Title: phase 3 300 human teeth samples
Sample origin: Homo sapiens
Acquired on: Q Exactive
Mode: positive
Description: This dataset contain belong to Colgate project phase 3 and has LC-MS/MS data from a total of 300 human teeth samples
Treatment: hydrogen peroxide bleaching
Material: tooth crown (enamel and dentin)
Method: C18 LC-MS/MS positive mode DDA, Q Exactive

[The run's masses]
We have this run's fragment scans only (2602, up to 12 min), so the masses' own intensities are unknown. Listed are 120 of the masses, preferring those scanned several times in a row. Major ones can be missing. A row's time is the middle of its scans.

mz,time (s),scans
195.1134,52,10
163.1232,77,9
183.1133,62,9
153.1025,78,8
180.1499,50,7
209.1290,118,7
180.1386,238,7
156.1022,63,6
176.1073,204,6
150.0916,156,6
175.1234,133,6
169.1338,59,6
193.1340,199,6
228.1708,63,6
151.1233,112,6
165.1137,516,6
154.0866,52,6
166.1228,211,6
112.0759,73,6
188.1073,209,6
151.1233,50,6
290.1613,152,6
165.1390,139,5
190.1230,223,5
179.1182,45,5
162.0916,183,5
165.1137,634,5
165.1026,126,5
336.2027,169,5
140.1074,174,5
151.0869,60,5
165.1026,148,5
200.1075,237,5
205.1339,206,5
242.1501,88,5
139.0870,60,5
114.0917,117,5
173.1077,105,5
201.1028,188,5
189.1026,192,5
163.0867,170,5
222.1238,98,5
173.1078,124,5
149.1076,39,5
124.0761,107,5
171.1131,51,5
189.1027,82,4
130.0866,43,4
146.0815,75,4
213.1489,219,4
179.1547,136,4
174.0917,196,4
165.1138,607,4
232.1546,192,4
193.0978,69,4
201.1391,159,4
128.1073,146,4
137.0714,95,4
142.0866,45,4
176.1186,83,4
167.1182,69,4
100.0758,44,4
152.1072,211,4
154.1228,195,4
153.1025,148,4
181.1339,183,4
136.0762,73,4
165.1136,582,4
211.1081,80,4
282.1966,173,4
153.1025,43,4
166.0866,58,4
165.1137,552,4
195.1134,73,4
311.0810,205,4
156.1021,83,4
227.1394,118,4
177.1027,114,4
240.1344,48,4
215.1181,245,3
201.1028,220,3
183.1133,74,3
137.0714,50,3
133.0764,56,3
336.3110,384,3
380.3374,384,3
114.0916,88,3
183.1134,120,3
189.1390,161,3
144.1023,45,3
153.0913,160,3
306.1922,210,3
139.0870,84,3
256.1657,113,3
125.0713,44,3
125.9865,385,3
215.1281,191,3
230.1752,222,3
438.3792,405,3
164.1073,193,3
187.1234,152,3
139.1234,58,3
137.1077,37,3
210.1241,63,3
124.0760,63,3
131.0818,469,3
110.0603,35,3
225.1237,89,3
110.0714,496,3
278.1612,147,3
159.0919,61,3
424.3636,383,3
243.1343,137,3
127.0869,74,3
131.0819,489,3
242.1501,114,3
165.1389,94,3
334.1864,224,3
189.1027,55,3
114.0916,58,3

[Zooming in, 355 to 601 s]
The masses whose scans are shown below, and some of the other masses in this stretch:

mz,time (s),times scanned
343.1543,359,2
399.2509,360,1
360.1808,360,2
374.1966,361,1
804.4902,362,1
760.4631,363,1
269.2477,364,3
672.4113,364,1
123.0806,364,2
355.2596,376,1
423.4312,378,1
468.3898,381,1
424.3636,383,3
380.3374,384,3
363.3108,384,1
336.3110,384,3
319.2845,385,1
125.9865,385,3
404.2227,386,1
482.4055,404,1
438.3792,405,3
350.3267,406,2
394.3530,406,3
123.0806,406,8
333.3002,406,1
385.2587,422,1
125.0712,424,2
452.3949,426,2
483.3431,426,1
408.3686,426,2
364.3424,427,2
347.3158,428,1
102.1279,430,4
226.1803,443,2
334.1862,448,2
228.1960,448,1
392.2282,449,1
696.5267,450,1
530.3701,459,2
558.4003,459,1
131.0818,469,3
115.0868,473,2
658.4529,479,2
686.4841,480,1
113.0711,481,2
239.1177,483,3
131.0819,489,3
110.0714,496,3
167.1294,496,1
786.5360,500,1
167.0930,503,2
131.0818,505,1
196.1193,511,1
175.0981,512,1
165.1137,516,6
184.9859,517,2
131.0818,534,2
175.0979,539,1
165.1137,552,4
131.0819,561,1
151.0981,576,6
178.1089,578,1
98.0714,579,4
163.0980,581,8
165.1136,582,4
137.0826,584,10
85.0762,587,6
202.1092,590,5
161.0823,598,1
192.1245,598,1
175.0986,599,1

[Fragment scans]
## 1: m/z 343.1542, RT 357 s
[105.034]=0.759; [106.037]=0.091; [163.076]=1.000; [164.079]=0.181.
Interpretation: Tentatively Di(propylene glycol) dibenzoate, CC(COCC(C)OC(=O)c1ccccc1)OC(=O)c1ccccc1 (C20H22O5, [M+H]+). Likely class: Benzene and substituted derivatives.
Possible structures for C20H22O5 [M+H]+ (probability):
Di(propylene glycol) dibenzoate, CC(COCC(C)OC(=O)c1ccccc1)OC(=O)c1ccccc1 (61%)
2-(2-benzoyloxypropoxy)propyl benzoate, CC(COC(=O)c1ccccc1)OCC(C)OC(=O)c1ccccc1 (11%)
3-(3-benzoyloxypropoxy)propyl benzoate, O=C(OCCCOCCCOC(=O)c1ccccc1)c1ccccc1 (10%)
2-(1-benzoyloxypropan-2-yloxy)propyl benzoate, CC(COC(=O)c1ccccc1)OC(C)COC(=O)c1ccccc1 (9%)
other (9%)
Assigned peaks:
163.076 C10H11O2+
105.034 C7H5O+

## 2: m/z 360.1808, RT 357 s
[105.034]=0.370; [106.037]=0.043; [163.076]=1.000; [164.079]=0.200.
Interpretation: Comes out with scan 1, and together they fit one molecule, C20H22O5, as [M+H]+ there and [M+NH4]+ here. Tentatively Di(propylene glycol) dibenzoate, CC(COCC(C)OC(=O)c1ccccc1)OC(=O)c1ccccc1 (C20H22O5, [M+NH4]+). Likely class: Benzene and substituted derivatives.
Possible structures for C20H22O5 [M+NH4]+ (probability):
Di(propylene glycol) dibenzoate, CC(COCC(C)OC(=O)c1ccccc1)OC(=O)c1ccccc1 (63%)
2-(2-benzoyloxypropoxy)propyl benzoate, CC(COC(=O)c1ccccc1)OCC(C)OC(=O)c1ccccc1 (14%)
2-(1-benzoyloxypropan-2-yloxy)propyl benzoate, CC(COC(=O)c1ccccc1)OC(C)COC(=O)c1ccccc1 (6%)
3-(3-benzoyloxypropoxy)propyl benzoate, O=C(OCCCOCCCOC(=O)c1ccccc1)c1ccccc1 (4%)
other (13%)
Assigned peaks:
163.076 C10H11O2+
105.034 C7H5O+

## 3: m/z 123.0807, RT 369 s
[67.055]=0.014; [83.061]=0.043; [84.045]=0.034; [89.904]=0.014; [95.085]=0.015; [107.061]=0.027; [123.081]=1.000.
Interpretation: Composition C8H11O+; not identified further. This scan alone may not settle the call.

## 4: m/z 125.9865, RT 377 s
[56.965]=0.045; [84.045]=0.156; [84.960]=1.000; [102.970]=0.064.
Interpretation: Likely calcium adduct ion: CaC3H4NO2+.

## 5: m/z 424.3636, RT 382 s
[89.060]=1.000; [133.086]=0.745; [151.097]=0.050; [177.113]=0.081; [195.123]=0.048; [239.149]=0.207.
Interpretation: [M+NH4]+ of C22H46O6; probably Laureth-5, CCCCCCCCCCCCOCCOCCOCCOCCOCCO or a near isomer. Likely class: Organooxygen compounds.
Possible structures for C22H46O6 [M+NH4]+ (probability):
Laureth-5, CCCCCCCCCCCCOCCOCCOCCOCCOCCO (49%)
CCCCCCCCCCC(C)OCCOCCOCCOCCOCCO (17%)
CCCCCCCCCC(CC)OCCOCCOCCOCCOCCO (9%)
CCCCCCCC(CCCC)OCCOCCOCCOCCOCCO (4%)
other (21%)
Assigned peaks:
239.149 C10H23O6+
195.123 C8H19O5+
151.097 C6H15O4+

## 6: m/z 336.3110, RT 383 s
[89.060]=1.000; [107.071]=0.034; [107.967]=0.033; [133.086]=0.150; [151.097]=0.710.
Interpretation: [M+NH4]+ of C18H38O4; probably Triethylene Glycol Monododecyl Ether, CCCCCCCCCCCCOCCOCCOCCO or a near isomer. Likely class: Organooxygen compounds.
Assigned peaks:
151.097 C6H15O4+

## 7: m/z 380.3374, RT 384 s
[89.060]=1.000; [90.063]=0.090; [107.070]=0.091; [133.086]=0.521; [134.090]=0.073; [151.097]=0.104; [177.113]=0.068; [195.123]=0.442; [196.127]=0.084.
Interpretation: [M+NH4]+ of C20H42O5; a weak lead is 3,6,9,12-Tetraoxatetracosan-1-ol, CCCCCCCCCCCCOCCOCCOCCOCCO or something close to it. Likely class: Organooxygen compounds.
Assigned peaks:
195.123 C8H19O5+
151.097 C6H15O4+
107.070 C4H11O3+

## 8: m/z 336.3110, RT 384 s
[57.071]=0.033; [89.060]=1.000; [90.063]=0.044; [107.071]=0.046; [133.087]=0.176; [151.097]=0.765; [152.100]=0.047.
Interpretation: [M+NH4]+ of C18H38O4; probably Triethylene Glycol Monododecyl Ether, CCCCCCCCCCCCOCCOCCOCCO or a near isomer. Likely class: Organooxygen compounds.
Assigned peaks:
151.097 C6H15O4+
107.071 C4H11O3+

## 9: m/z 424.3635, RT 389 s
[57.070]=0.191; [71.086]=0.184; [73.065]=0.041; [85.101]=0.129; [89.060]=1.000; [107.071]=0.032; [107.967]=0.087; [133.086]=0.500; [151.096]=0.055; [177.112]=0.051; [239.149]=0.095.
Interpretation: [M+NH4]+ of C22H46O6; a weak lead is Laureth-5, CCCCCCCCCCCCOCCOCCOCCOCCOCCO or something close to it. Likely class: Organooxygen compounds.
Assigned peaks:
239.149 C10H23O6+
151.096 C6H15O4+
85.101 C6H13+
73.065 C4H9O+
71.086 C5H11+
57.070 C4H9+

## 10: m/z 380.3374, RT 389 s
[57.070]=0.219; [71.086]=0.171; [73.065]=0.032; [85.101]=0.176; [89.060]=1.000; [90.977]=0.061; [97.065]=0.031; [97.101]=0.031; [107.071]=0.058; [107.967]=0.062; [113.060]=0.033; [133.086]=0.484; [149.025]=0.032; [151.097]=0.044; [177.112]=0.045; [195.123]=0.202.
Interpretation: [M+NH4]+ of C20H42O5; probably 3,6,9,12-Tetraoxatetracosan-1-ol, CCCCCCCCCCCCOCCOCCOCCOCCO or a near isomer. Likely class: Organooxygen compounds.
Assigned peaks:
195.123 C8H19O5+
151.097 C6H15O4+
107.071 C4H11O3+
85.101 C6H13+
71.086 C5H11+
57.070 C4H9+

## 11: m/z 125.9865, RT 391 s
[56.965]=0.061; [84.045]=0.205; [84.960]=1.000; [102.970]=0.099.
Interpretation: Likely calcium adduct ion: CaC3H4NO2+.

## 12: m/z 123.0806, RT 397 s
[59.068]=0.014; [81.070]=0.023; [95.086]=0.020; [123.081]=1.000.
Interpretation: Likely formula C8H10O ([M+H]+, ion C8H11O+).
Possible structures for C8H10O [M+H]+ (probability):
2-methylbicyclo[3.1.0]hex-2-ene-6-carbaldehyde, CC1=CCC2C(C=O)C12 (9%)
3-cyclopent-3-en-1-ylidenepropanal, O=CCC=C1CC=CC1 (4%)
bicyclo[4.1.0]hept-2-ene-7-carbaldehyde, O=CC1C2C=CCCC12 (4%)
4,4-dimethyl-5-methylidenecyclopent-2-en-1-one, C=C1C(=O)C=CC1(C)C (4%)
other (79%)
Assigned peaks:
123.081 precursor
95.086 C7H11+
81.070 C6H9+

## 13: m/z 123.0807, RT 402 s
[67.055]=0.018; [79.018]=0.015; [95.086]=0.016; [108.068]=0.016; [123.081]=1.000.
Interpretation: Likely formula C8H10O ([M+H]+, ion C8H11O+).
Possible structures for C8H10O [M+H]+ (probability):
2-Phenylethanol, OCCc1ccccc1 (26%)
1-cyclopent-2-en-1-ylprop-2-en-1-one, C=CC(=O)C1C=CCC1 (5%)
4-methylidenecyclohexene-1-carbaldehyde, C=C1CC=C(C=O)CC1 (4%)
other (65%)
Assigned peaks:
123.081 precursor
95.086 C7H11+
79.018 C5H3O+
67.055 C5H7+

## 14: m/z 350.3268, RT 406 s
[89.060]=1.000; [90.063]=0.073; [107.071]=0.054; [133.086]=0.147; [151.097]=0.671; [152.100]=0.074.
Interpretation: [M+NH4]+ of C19H40O4; a weak lead is 2-[2-(2-tridecoxyethoxy)ethoxy]ethanol, CCCCCCCCCCCCCOCCOCCOCCO or something close to it. Likely class: Organooxygen compounds.
Assigned peaks:
151.097 C6H15O4+
107.071 C4H11O3+

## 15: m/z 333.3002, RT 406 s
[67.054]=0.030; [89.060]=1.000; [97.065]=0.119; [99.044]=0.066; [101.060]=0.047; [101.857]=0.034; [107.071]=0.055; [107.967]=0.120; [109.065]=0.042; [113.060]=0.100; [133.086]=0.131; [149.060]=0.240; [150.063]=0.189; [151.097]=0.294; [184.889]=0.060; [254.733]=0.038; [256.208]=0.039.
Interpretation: Comes out with scan 14, and the two masses fit one molecule, C19H40O4, as [M+NH4]+ there and [M+H]+ here. [M+H]+ of C19H40O4; a weak lead is 2-[2-(2-tridecoxyethoxy)ethoxy]ethanol, CCCCCCCCCCCCCOCCOCCOCCO or something close to it. Likely class: Organooxygen compounds.
Assigned peaks:
151.097 C6H15O4+
113.060 C6H9O2+
109.065 C7H9O+
107.071 C4H11O3+
101.060 C5H9O2+
99.044 C5H7O2+
97.065 C6H9O+

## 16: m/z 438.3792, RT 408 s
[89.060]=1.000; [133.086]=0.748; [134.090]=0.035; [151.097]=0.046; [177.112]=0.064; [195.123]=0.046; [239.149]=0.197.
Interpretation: Likely formula C23H48O6 ([M+NH4]+, ion C23H52NO6+). Likely class: Organooxygen compounds.
Possible structures for C23H48O6 [M+NH4]+ (probability):
2-[2-[2-[2-(2-tridecoxyethoxy)ethoxy]ethoxy]ethoxy]ethanol, CCCCCCCCCCCCCOCCOCCOCCOCCOCCO (13%)
CCCCCCCCCCCC(C)OCCOCCOCCOCCOCCO (in silico) (8%)
CCCCCCCC(CCCCC)OCCOCCOCCOCCOCCO (3%)
other (76%)
Assigned peaks:
239.149 C10H23O6+
195.123 C8H19O5+
151.097 C6H15O4+

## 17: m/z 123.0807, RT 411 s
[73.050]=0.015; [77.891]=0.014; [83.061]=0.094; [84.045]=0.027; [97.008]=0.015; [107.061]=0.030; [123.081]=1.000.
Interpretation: Best ion formula, uncertain: C8H11O+. This scan alone may not settle the call.

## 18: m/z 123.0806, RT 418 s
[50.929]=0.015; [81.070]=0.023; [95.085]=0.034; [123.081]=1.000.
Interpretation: Likely formula C8H10O ([M+H]+, ion C8H11O+).
Possible structures for C8H10O [M+H]+ (probability):
2-methylbicyclo[3.1.0]hex-2-ene-6-carbaldehyde, CC1=CCC2C(C=O)C12 (9%)
3-methylidenehepta-5,6-dien-2-one, C=C=CCC(=C)C(C)=O (6%)
other (85%)
Assigned peaks:
123.081 precursor
95.085 C7H11+
81.070 C6H9+

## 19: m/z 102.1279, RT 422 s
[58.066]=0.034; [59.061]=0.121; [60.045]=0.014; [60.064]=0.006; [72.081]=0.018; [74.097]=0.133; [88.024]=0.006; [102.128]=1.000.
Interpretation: [M+H]+ of C6H15N, probably Triethylamine, CCN(CC)CC. Likely class: Organonitrogen compounds.
Possible structures for C6H15N [M+H]+ (probability):
Triethylamine, CCN(CC)CC (79%)
other (21%)
Assigned peaks:
102.128 precursor
74.097 C4H12N+
72.081 C4H10N+
58.066 C3H8N+

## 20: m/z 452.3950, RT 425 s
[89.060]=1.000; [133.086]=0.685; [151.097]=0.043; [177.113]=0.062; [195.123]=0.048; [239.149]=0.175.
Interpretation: [M+NH4]+ of C24H50O6; probably CCCCCCCCCCCCCCOCCOCCOCCOCCOCCO or a near isomer. Likely class: Organooxygen compounds.
Assigned peaks:
239.149 C10H23O6+
195.123 C8H19O5+
151.097 C6H15O4+

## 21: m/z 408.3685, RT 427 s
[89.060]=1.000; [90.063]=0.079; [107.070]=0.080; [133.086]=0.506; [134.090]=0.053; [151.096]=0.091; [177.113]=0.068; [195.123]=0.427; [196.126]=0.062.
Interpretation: [M+NH4]+ of C22H46O5; a weak lead is 2-[2-[2-(2-tetradecoxyethoxy)ethoxy]ethoxy]ethanol, CCCCCCCCCCCCCCOCCOCCOCCOCCO or something close to it. Likely class: Organooxygen compounds.
Assigned peaks:
195.123 C8H19O5+
151.096 C6H15O4+
107.070 C4H11O3+

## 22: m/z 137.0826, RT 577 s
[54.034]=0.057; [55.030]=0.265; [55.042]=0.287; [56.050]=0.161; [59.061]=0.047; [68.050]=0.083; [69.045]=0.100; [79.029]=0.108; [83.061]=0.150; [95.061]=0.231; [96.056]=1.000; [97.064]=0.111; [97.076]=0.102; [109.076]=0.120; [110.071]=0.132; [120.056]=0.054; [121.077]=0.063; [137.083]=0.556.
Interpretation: Composition C6H9N4+; not identified further.
Assigned peaks:
137.083 precursor
120.056 C6H6N3+
110.071 C5H8N3+
97.076 C5H9N2+
96.056 C4H6N3+
95.061 C5H7N2+
83.061 C4H7N2+
79.029 C4H3N2+
69.045 C3H5N2+
68.050 C4H6N+
59.061 C2H7N2+
56.050 C3H6N+
55.030 C2H3N2+
54.034 C3H4N+

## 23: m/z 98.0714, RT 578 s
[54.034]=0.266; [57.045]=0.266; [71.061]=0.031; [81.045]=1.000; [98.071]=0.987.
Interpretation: Composition C4H8N3+; not identified further.
Assigned peaks:
98.071 precursor
81.045 C4H5N2+
57.045 C2H5N2+
54.034 C3H4N+

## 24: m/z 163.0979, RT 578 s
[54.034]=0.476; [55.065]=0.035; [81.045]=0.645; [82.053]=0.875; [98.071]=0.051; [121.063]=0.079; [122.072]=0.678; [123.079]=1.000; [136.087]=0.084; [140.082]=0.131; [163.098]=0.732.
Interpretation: Composition C8H11N4+; not identified further.
Assigned peaks:
163.098 precursor
136.087 C7H10N3+
123.079 C6H9N3+•
122.072 C6H8N3+
98.071 C4H8N3+
81.045 C4H5N2+
54.034 C3H4N+

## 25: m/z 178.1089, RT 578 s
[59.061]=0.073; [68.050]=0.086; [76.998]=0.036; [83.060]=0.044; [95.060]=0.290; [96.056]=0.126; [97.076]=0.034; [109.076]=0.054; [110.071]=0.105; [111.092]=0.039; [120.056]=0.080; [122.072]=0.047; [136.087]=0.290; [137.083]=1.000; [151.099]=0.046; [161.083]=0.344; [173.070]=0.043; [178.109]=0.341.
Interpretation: Composition C8H12N5+; not identified further.
Assigned peaks:
178.109 precursor
161.083 C8H9N4+
151.099 C7H11N4+
137.083 C6H9N4+
136.087 C7H10N3+
122.072 C6H8N3+
120.056 C6H6N3+
110.071 C5H8N3+
109.076 C6H9N2+
96.056 C4H6N3+
95.060 C5H7N2+
83.060 C4H7N2+
68.050 C4H6N+
59.061 C2H7N2+

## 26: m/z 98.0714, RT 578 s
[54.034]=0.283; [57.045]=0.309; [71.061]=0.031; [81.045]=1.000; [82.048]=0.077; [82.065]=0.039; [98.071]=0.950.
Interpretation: Composition C4H8N3+; not identified further.
Assigned peaks:
98.071 precursor
81.045 C4H5N2+
57.045 C2H5N2+
54.034 C3H4N+

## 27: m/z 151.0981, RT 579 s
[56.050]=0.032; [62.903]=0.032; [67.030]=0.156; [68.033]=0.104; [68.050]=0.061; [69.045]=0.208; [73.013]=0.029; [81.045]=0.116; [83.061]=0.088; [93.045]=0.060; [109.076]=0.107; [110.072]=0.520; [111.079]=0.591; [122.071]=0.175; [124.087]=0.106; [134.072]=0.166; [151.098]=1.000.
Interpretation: Composition C7H11N4+; not identified further.
Assigned peaks:
151.098 precursor
134.072 C7H8N3+
124.087 C6H10N3+
122.071 C6H8N3+
110.072 C5H8N3+
109.076 C6H9N2+
93.045 C5H5N2+
83.061 C4H7N2+
81.045 C4H5N2+
69.045 C3H5N2+
68.050 C4H6N+
67.030 C3H3N2+
56.050 C3H6N+

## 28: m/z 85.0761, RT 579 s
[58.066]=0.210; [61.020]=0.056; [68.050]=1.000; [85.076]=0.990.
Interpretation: Likely formula C4H8N2 ([M+H]+, ion C4H9N2+).
Assigned peaks:
85.076 precursor
68.050 C4H6N+
58.066 C3H8N+

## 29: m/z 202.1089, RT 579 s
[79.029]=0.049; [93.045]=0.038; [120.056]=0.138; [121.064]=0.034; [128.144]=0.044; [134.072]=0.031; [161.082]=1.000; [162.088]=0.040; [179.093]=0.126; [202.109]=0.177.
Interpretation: Composition C10H12N5+; not identified further.
Assigned peaks:
202.109 precursor
161.082 C8H9N4+
120.056 C6H6N3+
79.029 C4H3N2+

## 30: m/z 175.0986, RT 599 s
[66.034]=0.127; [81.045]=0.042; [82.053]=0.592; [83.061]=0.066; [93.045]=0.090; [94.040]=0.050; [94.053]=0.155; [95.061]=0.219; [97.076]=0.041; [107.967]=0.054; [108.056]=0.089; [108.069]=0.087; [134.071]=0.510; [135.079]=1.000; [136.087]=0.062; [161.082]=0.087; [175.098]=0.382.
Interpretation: Level 3: related to the [M+H-H2O]+ ion of a known compound, CCc1noc(C2CN=CNC2)n1, with +C (+12.0000 Da). Ion formula C9H11N4+. The scaffold is a hypothesis.
Assigned peaks:
175.098 precursor
136.087 C7H10N3+
135.079 C7H9N3+•
134.071 C7H8N3+
97.076 C5H9N2+
95.061 C5H7N2+
94.053 C5H6N2+•
93.045 C5H5N2+
81.045 C4H5N2+
66.034 C4H4N+

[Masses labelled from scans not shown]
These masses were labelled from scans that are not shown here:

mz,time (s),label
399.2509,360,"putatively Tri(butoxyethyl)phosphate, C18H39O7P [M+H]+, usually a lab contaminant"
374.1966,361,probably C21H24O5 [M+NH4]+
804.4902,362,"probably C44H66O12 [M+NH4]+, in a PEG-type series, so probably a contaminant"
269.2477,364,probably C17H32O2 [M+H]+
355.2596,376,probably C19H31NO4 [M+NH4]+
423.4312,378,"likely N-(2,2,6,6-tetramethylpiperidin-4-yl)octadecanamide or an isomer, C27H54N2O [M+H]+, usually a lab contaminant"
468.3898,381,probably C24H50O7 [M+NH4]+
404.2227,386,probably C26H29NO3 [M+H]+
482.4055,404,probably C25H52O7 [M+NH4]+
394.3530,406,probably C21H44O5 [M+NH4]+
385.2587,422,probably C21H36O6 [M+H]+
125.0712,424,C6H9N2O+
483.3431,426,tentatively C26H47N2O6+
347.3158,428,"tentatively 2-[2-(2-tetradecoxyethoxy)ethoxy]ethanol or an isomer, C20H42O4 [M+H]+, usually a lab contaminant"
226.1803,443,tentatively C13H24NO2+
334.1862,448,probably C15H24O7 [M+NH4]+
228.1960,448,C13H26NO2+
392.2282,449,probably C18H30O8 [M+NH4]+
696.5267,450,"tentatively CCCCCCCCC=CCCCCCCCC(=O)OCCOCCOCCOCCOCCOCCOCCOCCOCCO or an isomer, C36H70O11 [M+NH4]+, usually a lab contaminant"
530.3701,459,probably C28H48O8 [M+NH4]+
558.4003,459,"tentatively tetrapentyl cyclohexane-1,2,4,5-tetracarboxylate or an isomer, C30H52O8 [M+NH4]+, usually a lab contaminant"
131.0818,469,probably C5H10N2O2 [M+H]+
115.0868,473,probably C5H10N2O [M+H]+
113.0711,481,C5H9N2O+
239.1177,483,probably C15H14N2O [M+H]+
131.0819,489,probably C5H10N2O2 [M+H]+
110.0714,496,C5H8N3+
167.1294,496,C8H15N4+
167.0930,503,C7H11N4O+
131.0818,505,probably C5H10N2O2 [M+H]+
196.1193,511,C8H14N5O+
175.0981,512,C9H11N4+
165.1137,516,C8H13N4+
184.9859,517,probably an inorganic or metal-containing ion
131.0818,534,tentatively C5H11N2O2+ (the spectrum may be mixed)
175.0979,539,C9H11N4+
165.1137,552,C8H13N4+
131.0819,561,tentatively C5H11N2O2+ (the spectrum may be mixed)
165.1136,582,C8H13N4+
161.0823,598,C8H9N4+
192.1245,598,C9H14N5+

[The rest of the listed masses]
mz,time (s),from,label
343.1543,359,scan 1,"tentatively Di(propylene glycol) dibenzoate, C20H22O5 [M+H]+, usually a lab contaminant"
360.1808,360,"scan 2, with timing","probably [M+NH4]+ of the molecule that gives 343.1543 (tentatively Di(propylene glycol) dibenzoate), usually a lab contaminant"
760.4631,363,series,"probably an ethoxylated polymer, in a series 44.026 Da apart in neutral mass"
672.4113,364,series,"probably an ethoxylated polymer, in a series 44.026 Da apart in neutral mass"
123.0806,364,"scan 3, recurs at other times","probably C8H11O+ (perhaps background, or a peak's tail)"
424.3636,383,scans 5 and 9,"likely Laureth-5 or an isomer, C22H46O6 [M+NH4]+, usually a lab contaminant"
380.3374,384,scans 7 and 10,"likely 3,6,9,12-Tetraoxatetracosan-1-ol or an isomer, C20H42O5 [M+NH4]+, usually a lab contaminant"
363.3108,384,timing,"probably [M+H]+ of the molecule that gives 380.3374 (likely 3,6,9,12-Tetraoxatetracosan-1-ol or an isomer), usually a lab contaminant"
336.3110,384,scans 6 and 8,"likely Triethylene Glycol Monododecyl Ether or an isomer, C18H38O4 [M+NH4]+, usually a lab contaminant"
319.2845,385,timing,"probably [M+H]+ of the molecule that gives 336.3110 (likely Triethylene Glycol Monododecyl Ether or an isomer), usually a lab contaminant"
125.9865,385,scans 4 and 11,probably a calcium adduct ion
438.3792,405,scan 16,probably C23H48O6 [M+NH4]+
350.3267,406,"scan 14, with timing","probably [M+NH4]+ of the molecule that gives 333.3002 (tentatively 2-[2-(2-tridecoxyethoxy)ethoxy]ethanol or an isomer), usually a lab contaminant"
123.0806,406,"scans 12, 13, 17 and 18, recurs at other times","probably C8H10O [M+H]+ (perhaps background, or a peak's tail)"
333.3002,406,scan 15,"tentatively 2-[2-(2-tridecoxyethoxy)ethoxy]ethanol or an isomer, C19H40O4 [M+H]+, usually a lab contaminant"
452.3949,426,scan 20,"likely CCCCCCCCCCCCCCOCCOCCOCCOCCOCCO or an isomer, C24H50O6 [M+NH4]+, usually a lab contaminant"
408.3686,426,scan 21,"tentatively 2-[2-[2-(2-tetradecoxyethoxy)ethoxy]ethoxy]ethanol or an isomer, C22H46O5 [M+NH4]+, usually a lab contaminant"
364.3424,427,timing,"probably [M+NH4]+ of the molecule that gives 347.3158 (tentatively 2-[2-(2-tetradecoxyethoxy)ethoxy]ethanol or an isomer), usually a lab contaminant"
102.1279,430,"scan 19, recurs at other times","likely Triethylamine, C6H15N [M+H]+, usually a lab contaminant (perhaps background, or a peak's tail)"
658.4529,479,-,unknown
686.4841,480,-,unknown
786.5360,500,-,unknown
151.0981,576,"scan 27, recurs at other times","C7H11N4+ (perhaps background, or a peak's tail)"
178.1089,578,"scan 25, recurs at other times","C8H12N5+ (perhaps background, or a peak's tail)"
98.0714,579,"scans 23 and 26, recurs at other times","C4H8N3+ (perhaps background, or a peak's tail)"
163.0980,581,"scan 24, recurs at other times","C8H11N4+ (perhaps background, or a peak's tail)"
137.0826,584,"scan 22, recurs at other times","C6H9N4+ (perhaps background, or a peak's tail)"
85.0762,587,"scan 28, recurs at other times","probably C4H8N2 [M+H]+ (perhaps background, or a peak's tail)"
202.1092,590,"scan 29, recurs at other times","C10H12N5+ (perhaps background, or a peak's tail)"
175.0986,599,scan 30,C9H11N4+

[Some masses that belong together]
- At 359 s, 2 masses probably come from one molecule, tentatively Di(propylene glycol) dibenzoate (C20H22O5), usually a lab contaminant: 343.1543 [M+H]+ and 360.1808 [M+NH4]+.
- At 384 s, 2 masses probably come from one molecule, likely 3,6,9,12-Tetraoxatetracosan-1-ol or an isomer (C20H42O5), usually a lab contaminant: 380.3374 [M+NH4]+ and 363.3108 [M+H]+.
- At 384 s, 2 masses probably come from one molecule, likely Triethylene Glycol Monododecyl Ether or an isomer (C18H38O4), usually a lab contaminant: 336.3110 [M+NH4]+ and 319.2845 [M+H]+.
- At 406 s, 2 masses probably come from one molecule, tentatively 2-[2-(2-tridecoxyethoxy)ethoxy]ethanol or an isomer (C19H40O4), usually a lab contaminant: 333.3002 [M+H]+ and 350.3267 [M+NH4]+.
- At 428 s, 2 masses probably come from one molecule, tentatively 2-[2-(2-tetradecoxyethoxy)ethoxy]ethanol or an isomer (C20H42O4), usually a lab contaminant: 347.3158 [M+H]+ and 364.3424 [M+NH4]+.